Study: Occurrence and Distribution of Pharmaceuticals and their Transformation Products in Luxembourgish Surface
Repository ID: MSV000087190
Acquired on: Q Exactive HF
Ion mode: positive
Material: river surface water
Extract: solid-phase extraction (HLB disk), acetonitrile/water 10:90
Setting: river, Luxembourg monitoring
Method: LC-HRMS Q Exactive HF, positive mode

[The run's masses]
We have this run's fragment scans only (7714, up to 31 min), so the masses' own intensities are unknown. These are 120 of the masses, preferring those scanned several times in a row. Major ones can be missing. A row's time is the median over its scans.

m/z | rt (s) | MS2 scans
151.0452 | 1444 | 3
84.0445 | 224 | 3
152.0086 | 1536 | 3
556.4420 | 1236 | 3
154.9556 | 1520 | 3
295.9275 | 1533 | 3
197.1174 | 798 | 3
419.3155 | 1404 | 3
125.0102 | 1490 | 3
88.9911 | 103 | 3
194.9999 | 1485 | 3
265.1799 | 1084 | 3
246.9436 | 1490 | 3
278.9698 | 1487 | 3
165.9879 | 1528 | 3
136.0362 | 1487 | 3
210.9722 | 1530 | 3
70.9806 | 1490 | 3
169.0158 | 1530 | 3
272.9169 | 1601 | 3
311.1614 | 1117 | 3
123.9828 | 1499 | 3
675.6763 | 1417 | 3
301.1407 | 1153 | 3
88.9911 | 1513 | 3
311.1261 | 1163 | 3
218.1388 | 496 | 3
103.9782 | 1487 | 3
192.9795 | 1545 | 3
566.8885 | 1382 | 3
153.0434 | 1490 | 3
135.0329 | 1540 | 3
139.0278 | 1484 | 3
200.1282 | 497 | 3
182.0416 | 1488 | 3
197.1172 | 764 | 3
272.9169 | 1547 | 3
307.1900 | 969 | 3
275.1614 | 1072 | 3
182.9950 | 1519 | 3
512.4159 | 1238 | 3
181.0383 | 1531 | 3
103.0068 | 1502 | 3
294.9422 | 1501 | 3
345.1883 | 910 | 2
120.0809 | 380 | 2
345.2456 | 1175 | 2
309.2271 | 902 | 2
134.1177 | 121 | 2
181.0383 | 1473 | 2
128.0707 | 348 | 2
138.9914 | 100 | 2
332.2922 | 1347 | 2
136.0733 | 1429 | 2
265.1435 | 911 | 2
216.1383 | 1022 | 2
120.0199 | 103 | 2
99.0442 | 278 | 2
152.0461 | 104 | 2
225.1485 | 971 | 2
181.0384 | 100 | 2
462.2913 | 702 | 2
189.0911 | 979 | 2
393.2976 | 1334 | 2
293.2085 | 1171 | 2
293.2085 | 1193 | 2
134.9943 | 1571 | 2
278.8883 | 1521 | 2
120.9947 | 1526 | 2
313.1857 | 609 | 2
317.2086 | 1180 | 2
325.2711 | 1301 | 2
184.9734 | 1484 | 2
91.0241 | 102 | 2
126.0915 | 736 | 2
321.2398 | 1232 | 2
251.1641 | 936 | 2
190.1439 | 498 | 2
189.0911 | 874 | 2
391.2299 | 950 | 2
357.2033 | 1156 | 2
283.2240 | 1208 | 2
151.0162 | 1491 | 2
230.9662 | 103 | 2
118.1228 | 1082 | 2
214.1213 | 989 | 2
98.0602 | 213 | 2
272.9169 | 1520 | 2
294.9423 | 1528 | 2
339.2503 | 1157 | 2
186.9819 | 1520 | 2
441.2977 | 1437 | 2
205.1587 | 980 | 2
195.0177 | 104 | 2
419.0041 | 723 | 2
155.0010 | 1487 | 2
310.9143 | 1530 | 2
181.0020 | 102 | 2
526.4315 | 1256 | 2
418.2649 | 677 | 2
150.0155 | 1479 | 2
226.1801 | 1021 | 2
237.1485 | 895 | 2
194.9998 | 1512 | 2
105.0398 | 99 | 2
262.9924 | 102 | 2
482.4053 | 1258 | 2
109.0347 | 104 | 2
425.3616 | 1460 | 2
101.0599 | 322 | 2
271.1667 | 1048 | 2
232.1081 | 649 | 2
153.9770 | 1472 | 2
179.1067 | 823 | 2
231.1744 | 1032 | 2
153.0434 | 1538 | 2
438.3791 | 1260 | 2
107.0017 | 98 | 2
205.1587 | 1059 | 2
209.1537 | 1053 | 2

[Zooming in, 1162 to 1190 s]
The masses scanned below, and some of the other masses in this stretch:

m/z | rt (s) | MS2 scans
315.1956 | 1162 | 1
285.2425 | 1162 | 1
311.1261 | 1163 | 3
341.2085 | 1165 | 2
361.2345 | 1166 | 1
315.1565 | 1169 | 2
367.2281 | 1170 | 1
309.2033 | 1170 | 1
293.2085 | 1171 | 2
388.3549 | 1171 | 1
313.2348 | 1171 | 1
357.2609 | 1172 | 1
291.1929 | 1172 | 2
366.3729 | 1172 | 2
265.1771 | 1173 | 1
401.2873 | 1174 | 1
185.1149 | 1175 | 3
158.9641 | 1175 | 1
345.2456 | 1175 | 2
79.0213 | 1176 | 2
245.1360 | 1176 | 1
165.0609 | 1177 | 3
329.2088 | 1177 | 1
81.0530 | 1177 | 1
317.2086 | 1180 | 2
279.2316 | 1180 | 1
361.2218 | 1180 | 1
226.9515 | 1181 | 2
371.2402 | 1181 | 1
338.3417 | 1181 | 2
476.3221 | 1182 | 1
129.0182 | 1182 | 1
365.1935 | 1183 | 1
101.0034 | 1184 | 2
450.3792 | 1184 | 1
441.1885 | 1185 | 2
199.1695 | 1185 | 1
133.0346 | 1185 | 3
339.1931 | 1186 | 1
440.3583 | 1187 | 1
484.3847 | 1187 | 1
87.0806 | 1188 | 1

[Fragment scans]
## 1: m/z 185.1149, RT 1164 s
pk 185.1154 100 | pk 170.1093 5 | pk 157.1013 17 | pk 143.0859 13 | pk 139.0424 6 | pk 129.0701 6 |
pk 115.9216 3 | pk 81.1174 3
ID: No confident match or formula.

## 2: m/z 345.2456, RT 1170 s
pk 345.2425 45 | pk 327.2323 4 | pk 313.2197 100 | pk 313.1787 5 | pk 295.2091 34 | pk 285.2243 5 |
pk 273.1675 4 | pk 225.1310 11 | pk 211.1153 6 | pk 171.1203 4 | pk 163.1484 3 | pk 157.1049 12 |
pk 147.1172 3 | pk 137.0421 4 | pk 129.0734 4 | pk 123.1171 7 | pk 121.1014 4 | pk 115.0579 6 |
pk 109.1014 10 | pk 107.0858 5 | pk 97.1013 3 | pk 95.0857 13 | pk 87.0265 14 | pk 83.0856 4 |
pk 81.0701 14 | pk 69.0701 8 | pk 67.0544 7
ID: Ranked ion formulas (unconfirmed): C19H37O3S+, score 0.54. If C19H37O3S+: peaks explained: 313.2197 C18H33O2S+, 295.2091 C18H31OS+, 285.2243 C17H33OS+, 157.1049 C9H17S+, 123.1171 C9H15+, 121.1014 C9H13+, 115.0579 C6H11S+, 109.1014 C8H13+, 107.0858 C8H11+, 95.0857 C7H11+, 87.0265 C4H7S+, 83.0856 C6H11+, 81.0701 C6H9+, 69.0701 C5H9+, 67.0544 C5H7+. Losses from the precursor: CH4O to 313.2197.

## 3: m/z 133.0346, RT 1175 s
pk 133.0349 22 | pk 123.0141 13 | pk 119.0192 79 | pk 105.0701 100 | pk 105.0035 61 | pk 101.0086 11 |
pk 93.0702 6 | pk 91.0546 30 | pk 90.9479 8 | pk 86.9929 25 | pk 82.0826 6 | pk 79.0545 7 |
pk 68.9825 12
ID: Probably not a sample metabolite as such: magnesium adduct ion, MgC3H9O4+. Confidence 0.83.

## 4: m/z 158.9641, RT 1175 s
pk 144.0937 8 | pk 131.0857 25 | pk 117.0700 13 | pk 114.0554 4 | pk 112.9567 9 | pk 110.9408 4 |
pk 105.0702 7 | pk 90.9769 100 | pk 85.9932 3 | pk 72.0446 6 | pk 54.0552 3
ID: Reads as salt cluster ion. Confidence 0.80.

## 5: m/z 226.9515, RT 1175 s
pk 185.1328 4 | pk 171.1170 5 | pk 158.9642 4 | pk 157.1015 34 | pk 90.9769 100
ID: Reads as salt cluster ion. Confidence 0.95.

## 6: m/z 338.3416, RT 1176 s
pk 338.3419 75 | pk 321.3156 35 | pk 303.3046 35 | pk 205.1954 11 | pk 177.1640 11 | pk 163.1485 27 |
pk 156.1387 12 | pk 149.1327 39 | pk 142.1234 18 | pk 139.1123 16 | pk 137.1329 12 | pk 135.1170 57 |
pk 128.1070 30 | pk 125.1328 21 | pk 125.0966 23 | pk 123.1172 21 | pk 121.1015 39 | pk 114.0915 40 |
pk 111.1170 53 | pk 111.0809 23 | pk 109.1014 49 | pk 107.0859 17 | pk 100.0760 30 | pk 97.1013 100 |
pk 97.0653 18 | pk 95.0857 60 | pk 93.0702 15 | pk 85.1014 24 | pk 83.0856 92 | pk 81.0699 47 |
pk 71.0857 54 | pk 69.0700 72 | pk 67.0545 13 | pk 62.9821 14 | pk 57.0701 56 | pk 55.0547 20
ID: Likely formula C22H43NO ([M+H]+, ion C22H44NO+). Confidence 0.95.
Peak assignments:
- m/z 55.0547 C4H7+
- m/z 57.0701 C4H9+
- m/z 67.0545 C5H7+
- m/z 69.0700 C5H9+
- m/z 71.0857 C5H11+
- m/z 81.0699 C6H9+
- m/z 83.0856 C6H11+
- m/z 85.1014 C6H13+
- m/z 93.0702 C7H9+
- m/z 95.0857 C7H11+
- m/z 97.0653 C6H9O+
- m/z 97.1013 C7H13+
- m/z 100.0760 C5H10NO+
- m/z 107.0859 C8H11+
- m/z 109.1014 C8H13+
- m/z 111.0809 C7H11O+
- m/z 111.1170 C8H15+
- m/z 114.0915 C6H12NO+
- m/z 121.1015 C9H13+
- m/z 123.1172 C9H15+
- m/z 125.0966 C8H13O+
- m/z 125.1328 C9H17+
- m/z 128.1070 C7H14NO+
- m/z 135.1170 C10H15+
- m/z 137.1329 C10H17+
- m/z 139.1123 C9H15O+
- m/z 142.1234 C8H16NO+
- m/z 149.1327 C11H17+
- m/z 156.1387 C9H18NO+
- m/z 163.1485 C12H19+
- m/z 177.1640 C13H21+
- m/z 303.3046 C22H39+ loss of H2O + NH3
- m/z 321.3156 C22H41O+ loss of NH3
- m/z 338.3419 C22H44NO+ precursor

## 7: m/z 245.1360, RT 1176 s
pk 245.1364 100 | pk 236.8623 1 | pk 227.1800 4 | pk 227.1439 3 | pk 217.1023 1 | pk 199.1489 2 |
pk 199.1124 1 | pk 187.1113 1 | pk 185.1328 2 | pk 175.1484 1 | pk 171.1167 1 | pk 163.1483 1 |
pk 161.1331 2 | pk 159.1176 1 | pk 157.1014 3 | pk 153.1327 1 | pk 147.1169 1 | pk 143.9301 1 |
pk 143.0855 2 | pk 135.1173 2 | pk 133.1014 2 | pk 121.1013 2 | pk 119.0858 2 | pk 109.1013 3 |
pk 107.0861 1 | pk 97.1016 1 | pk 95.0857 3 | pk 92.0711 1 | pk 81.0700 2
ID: Small ions: 171.1167 C13H15+, 161.1331 C12H17+, 159.1176 C12H15+, 157.1014 C12H13+, 147.1169 C11H15+, 143.0855 C11H11+, 135.1173 C10H15+, 133.1014 C10H13+, 121.1013 C9H13+, 119.0858 C9H11+, 109.1013 C8H13+, 107.0861 C8H11+, 95.0857 C7H11+, 92.0711 C3H10NO2+, 81.0700 C6H9+.

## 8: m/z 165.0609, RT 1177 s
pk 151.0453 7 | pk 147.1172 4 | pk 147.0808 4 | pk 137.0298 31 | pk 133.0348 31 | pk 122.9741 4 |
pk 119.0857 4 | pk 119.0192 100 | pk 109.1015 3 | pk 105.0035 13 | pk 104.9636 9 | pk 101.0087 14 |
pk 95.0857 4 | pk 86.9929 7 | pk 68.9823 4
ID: Probably not a sample metabolite as such: magnesium adduct ion, MgC4H13O5+. Confidence 0.79.

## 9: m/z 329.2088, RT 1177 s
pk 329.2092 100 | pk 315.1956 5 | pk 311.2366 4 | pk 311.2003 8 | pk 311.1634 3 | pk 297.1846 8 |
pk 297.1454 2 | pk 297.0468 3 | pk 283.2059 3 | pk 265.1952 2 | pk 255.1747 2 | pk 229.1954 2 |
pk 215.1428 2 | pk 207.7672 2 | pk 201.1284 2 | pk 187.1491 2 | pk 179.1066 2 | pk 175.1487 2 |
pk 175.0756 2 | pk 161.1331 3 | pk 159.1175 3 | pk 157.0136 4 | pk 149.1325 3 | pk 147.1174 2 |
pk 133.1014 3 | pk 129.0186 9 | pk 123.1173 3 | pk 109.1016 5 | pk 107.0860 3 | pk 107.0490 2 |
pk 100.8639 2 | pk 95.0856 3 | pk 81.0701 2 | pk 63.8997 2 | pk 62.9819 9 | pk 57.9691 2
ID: Tentative composition C19H30NaO3+. Possibly formed in the source.

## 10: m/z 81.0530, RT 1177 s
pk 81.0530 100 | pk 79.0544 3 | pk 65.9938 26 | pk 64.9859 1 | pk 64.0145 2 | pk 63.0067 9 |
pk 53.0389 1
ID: Tentative composition C5H6N+. What was isolated is the M+1 isotope of that ion.

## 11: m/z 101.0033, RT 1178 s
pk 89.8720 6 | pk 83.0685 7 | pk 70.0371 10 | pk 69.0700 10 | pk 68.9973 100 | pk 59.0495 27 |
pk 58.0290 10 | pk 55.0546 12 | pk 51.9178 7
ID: Ion formula C2H6NaOS+; adduct and structure open. Another ion of the same compound would help confirm this.

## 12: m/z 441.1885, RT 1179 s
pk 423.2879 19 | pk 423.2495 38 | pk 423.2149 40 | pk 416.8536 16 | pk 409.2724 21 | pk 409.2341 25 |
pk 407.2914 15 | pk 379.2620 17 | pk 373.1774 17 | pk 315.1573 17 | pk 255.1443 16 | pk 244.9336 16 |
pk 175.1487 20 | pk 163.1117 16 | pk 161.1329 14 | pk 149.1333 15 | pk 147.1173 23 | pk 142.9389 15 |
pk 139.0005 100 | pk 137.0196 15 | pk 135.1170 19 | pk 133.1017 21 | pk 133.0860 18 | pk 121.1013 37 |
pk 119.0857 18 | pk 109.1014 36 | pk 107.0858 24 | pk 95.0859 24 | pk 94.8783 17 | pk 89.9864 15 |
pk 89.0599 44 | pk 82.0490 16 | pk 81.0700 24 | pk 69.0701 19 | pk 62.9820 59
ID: Tentative composition C23H30NaO7+. Confidence 0.57.
Peak assignments:
- m/z 69.0701 C5H9+
- m/z 81.0700 C6H9+
- m/z 89.0599 C4H9O2+
- m/z 95.0859 C7H11+
- m/z 107.0858 C8H11+
- m/z 109.1014 C8H13+
- m/z 119.0857 C9H11+
- m/z 121.1013 C9H13+
- m/z 133.0860 C6H13O3+
- m/z 133.1017 C10H13+
- m/z 135.1170 C10H15+
- m/z 139.0005 C4H4NaO4+
- m/z 147.1173 C11H15+
- m/z 149.1333 C11H17+
- m/z 161.1329 C12H17+
- m/z 163.1117 C11H15O+
- m/z 175.1487 C13H19+
- m/z 255.1443 C10H23O7+
- m/z 315.1573 C17H24NaO4+

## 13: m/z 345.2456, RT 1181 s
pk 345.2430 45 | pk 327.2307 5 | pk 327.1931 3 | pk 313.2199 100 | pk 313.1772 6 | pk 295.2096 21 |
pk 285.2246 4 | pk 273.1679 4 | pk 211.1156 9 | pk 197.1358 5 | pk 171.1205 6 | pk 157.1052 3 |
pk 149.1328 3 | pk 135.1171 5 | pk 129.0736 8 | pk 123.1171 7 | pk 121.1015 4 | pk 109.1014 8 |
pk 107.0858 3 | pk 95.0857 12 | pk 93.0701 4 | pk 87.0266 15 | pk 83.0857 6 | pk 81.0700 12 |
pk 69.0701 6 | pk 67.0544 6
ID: Ranked ion formulas (unconfirmed): C19H37O3S+, score 0.31. Losses from the precursor: CH4O to 313.2199. Small ions: 123.1171 C9H15+, 109.1014 C8H13+, 95.0857 C7H11+, 83.0857 C6H11+, 81.0700 C6H9+, 69.0701 C5H9+, 67.0544 C5H7+.

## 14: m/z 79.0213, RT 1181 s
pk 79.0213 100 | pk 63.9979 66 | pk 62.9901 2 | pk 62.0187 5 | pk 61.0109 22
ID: Best structure, with high confidence: Dimethyl sulfoxide, C[S+](C)[O-] (C2H6OS, [M+H]+). Confidence 0.90.
Peak assignments:
- m/z 61.0109 C2H5S+ loss of H2O
- m/z 79.0213 C2H7OS+ precursor
Structure candidates for C2H6OS [M+H]+, most likely first:
- Dimethyl sulfoxide, C[S+](C)[O-] (90%)
- other (10%)

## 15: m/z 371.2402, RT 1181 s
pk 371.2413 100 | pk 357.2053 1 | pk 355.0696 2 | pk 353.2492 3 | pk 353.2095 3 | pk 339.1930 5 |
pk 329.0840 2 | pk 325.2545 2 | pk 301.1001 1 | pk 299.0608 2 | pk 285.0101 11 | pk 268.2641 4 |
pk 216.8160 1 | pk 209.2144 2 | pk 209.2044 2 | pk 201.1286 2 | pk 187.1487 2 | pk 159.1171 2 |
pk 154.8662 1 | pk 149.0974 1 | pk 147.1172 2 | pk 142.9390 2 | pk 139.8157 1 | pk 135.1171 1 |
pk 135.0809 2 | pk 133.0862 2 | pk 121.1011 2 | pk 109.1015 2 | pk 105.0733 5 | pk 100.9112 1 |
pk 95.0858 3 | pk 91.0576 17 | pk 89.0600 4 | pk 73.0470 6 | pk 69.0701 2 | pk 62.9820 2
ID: Tentative composition C18H36NaO6+. Another ion of the same compound would help confirm this.

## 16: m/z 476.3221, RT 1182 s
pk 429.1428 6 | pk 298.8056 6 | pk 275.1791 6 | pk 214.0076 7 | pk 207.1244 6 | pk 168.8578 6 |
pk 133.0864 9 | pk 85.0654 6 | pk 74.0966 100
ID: Small ions: 133.0864 C6H13O3+, 85.0654 C5H9O+, 74.0966 C4H12N+.

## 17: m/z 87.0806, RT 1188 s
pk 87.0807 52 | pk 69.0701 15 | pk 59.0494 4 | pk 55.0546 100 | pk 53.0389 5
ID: Likely formula C5H10O ([M+H]+, ion C5H11O+). Confidence 1.00.
Peak assignments:
- m/z 53.0389 C4H5+
- m/z 55.0546 C4H7+ loss of CH4O
- m/z 59.0494 C3H7O+ loss of C2H4
- m/z 69.0701 C5H9+ loss of H2O
- m/z 87.0807 C5H11O+ precursor
Structure candidates for C5H10O [M+H]+, most likely first:
- Pentanal, CCCCC=O (6%)
- 2-Pentanone, CCCC(C)=O (5%)
- Isovaleraldehyde, CC(C)CC=O (5%)
- other (84%)

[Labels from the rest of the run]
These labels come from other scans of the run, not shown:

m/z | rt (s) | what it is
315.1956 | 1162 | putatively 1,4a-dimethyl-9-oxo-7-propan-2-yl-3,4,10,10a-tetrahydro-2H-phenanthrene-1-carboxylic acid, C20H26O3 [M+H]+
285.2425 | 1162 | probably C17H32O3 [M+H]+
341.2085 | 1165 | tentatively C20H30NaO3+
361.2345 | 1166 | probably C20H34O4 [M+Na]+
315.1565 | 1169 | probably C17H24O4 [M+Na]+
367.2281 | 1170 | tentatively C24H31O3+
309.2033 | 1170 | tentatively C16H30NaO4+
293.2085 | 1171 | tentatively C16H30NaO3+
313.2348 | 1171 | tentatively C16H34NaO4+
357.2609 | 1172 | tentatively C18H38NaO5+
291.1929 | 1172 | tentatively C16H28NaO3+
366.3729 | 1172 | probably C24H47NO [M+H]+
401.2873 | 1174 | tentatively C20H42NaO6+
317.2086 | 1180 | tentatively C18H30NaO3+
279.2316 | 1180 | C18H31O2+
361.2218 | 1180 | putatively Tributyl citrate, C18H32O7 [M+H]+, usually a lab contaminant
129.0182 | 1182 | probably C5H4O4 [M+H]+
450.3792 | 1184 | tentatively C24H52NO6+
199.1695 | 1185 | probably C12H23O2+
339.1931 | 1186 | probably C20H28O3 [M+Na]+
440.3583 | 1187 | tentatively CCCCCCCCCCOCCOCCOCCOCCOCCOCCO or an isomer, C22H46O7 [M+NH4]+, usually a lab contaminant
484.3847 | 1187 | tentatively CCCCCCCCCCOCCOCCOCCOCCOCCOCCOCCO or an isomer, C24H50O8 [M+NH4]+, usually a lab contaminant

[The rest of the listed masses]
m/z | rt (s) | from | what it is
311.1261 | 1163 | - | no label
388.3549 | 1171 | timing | probably [M+Na]+ of the molecule that gives 366.3729 (C24H47NO)
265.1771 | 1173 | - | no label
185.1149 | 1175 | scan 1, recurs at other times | no label (perhaps background, or a peak's tail)
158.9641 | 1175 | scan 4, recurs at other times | probably a salt cluster ion (perhaps background, or a peak's tail)
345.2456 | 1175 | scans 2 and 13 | no label
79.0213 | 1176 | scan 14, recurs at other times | Dimethyl sulfoxide, C2H6OS [M+H]+, usually a lab contaminant (perhaps background, or a peak's tail)
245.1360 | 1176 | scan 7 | no label
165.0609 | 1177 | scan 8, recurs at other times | probably a magnesium adduct ion (perhaps background, or a peak's tail)
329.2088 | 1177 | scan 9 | tentatively C19H30NaO3+
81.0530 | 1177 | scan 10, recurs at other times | perhaps an isotope peak of C5H6N+ (perhaps background, or a peak's tail)
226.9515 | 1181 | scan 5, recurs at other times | probably a salt cluster ion (perhaps background, or a peak's tail)
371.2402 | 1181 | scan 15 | tentatively C18H36NaO6+
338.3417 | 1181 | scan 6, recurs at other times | probably C22H43NO [M+H]+ (perhaps background, or a peak's tail)
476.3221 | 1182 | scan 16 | no label
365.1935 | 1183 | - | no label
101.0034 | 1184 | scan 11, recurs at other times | probably C2H6NaOS+ (perhaps background, or a peak's tail)
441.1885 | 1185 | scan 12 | tentatively C23H30NaO7+
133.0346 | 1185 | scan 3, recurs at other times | probably a magnesium adduct ion (perhaps background, or a peak's tail)
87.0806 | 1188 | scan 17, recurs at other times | probably C5H10O [M+H]+ (perhaps background, or a peak's tail)

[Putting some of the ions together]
- At 1172 s, 2 masses probably come from one molecule, C24H47NO: 366.3729 [M+H]+ and 388.3549 [M+Na]+.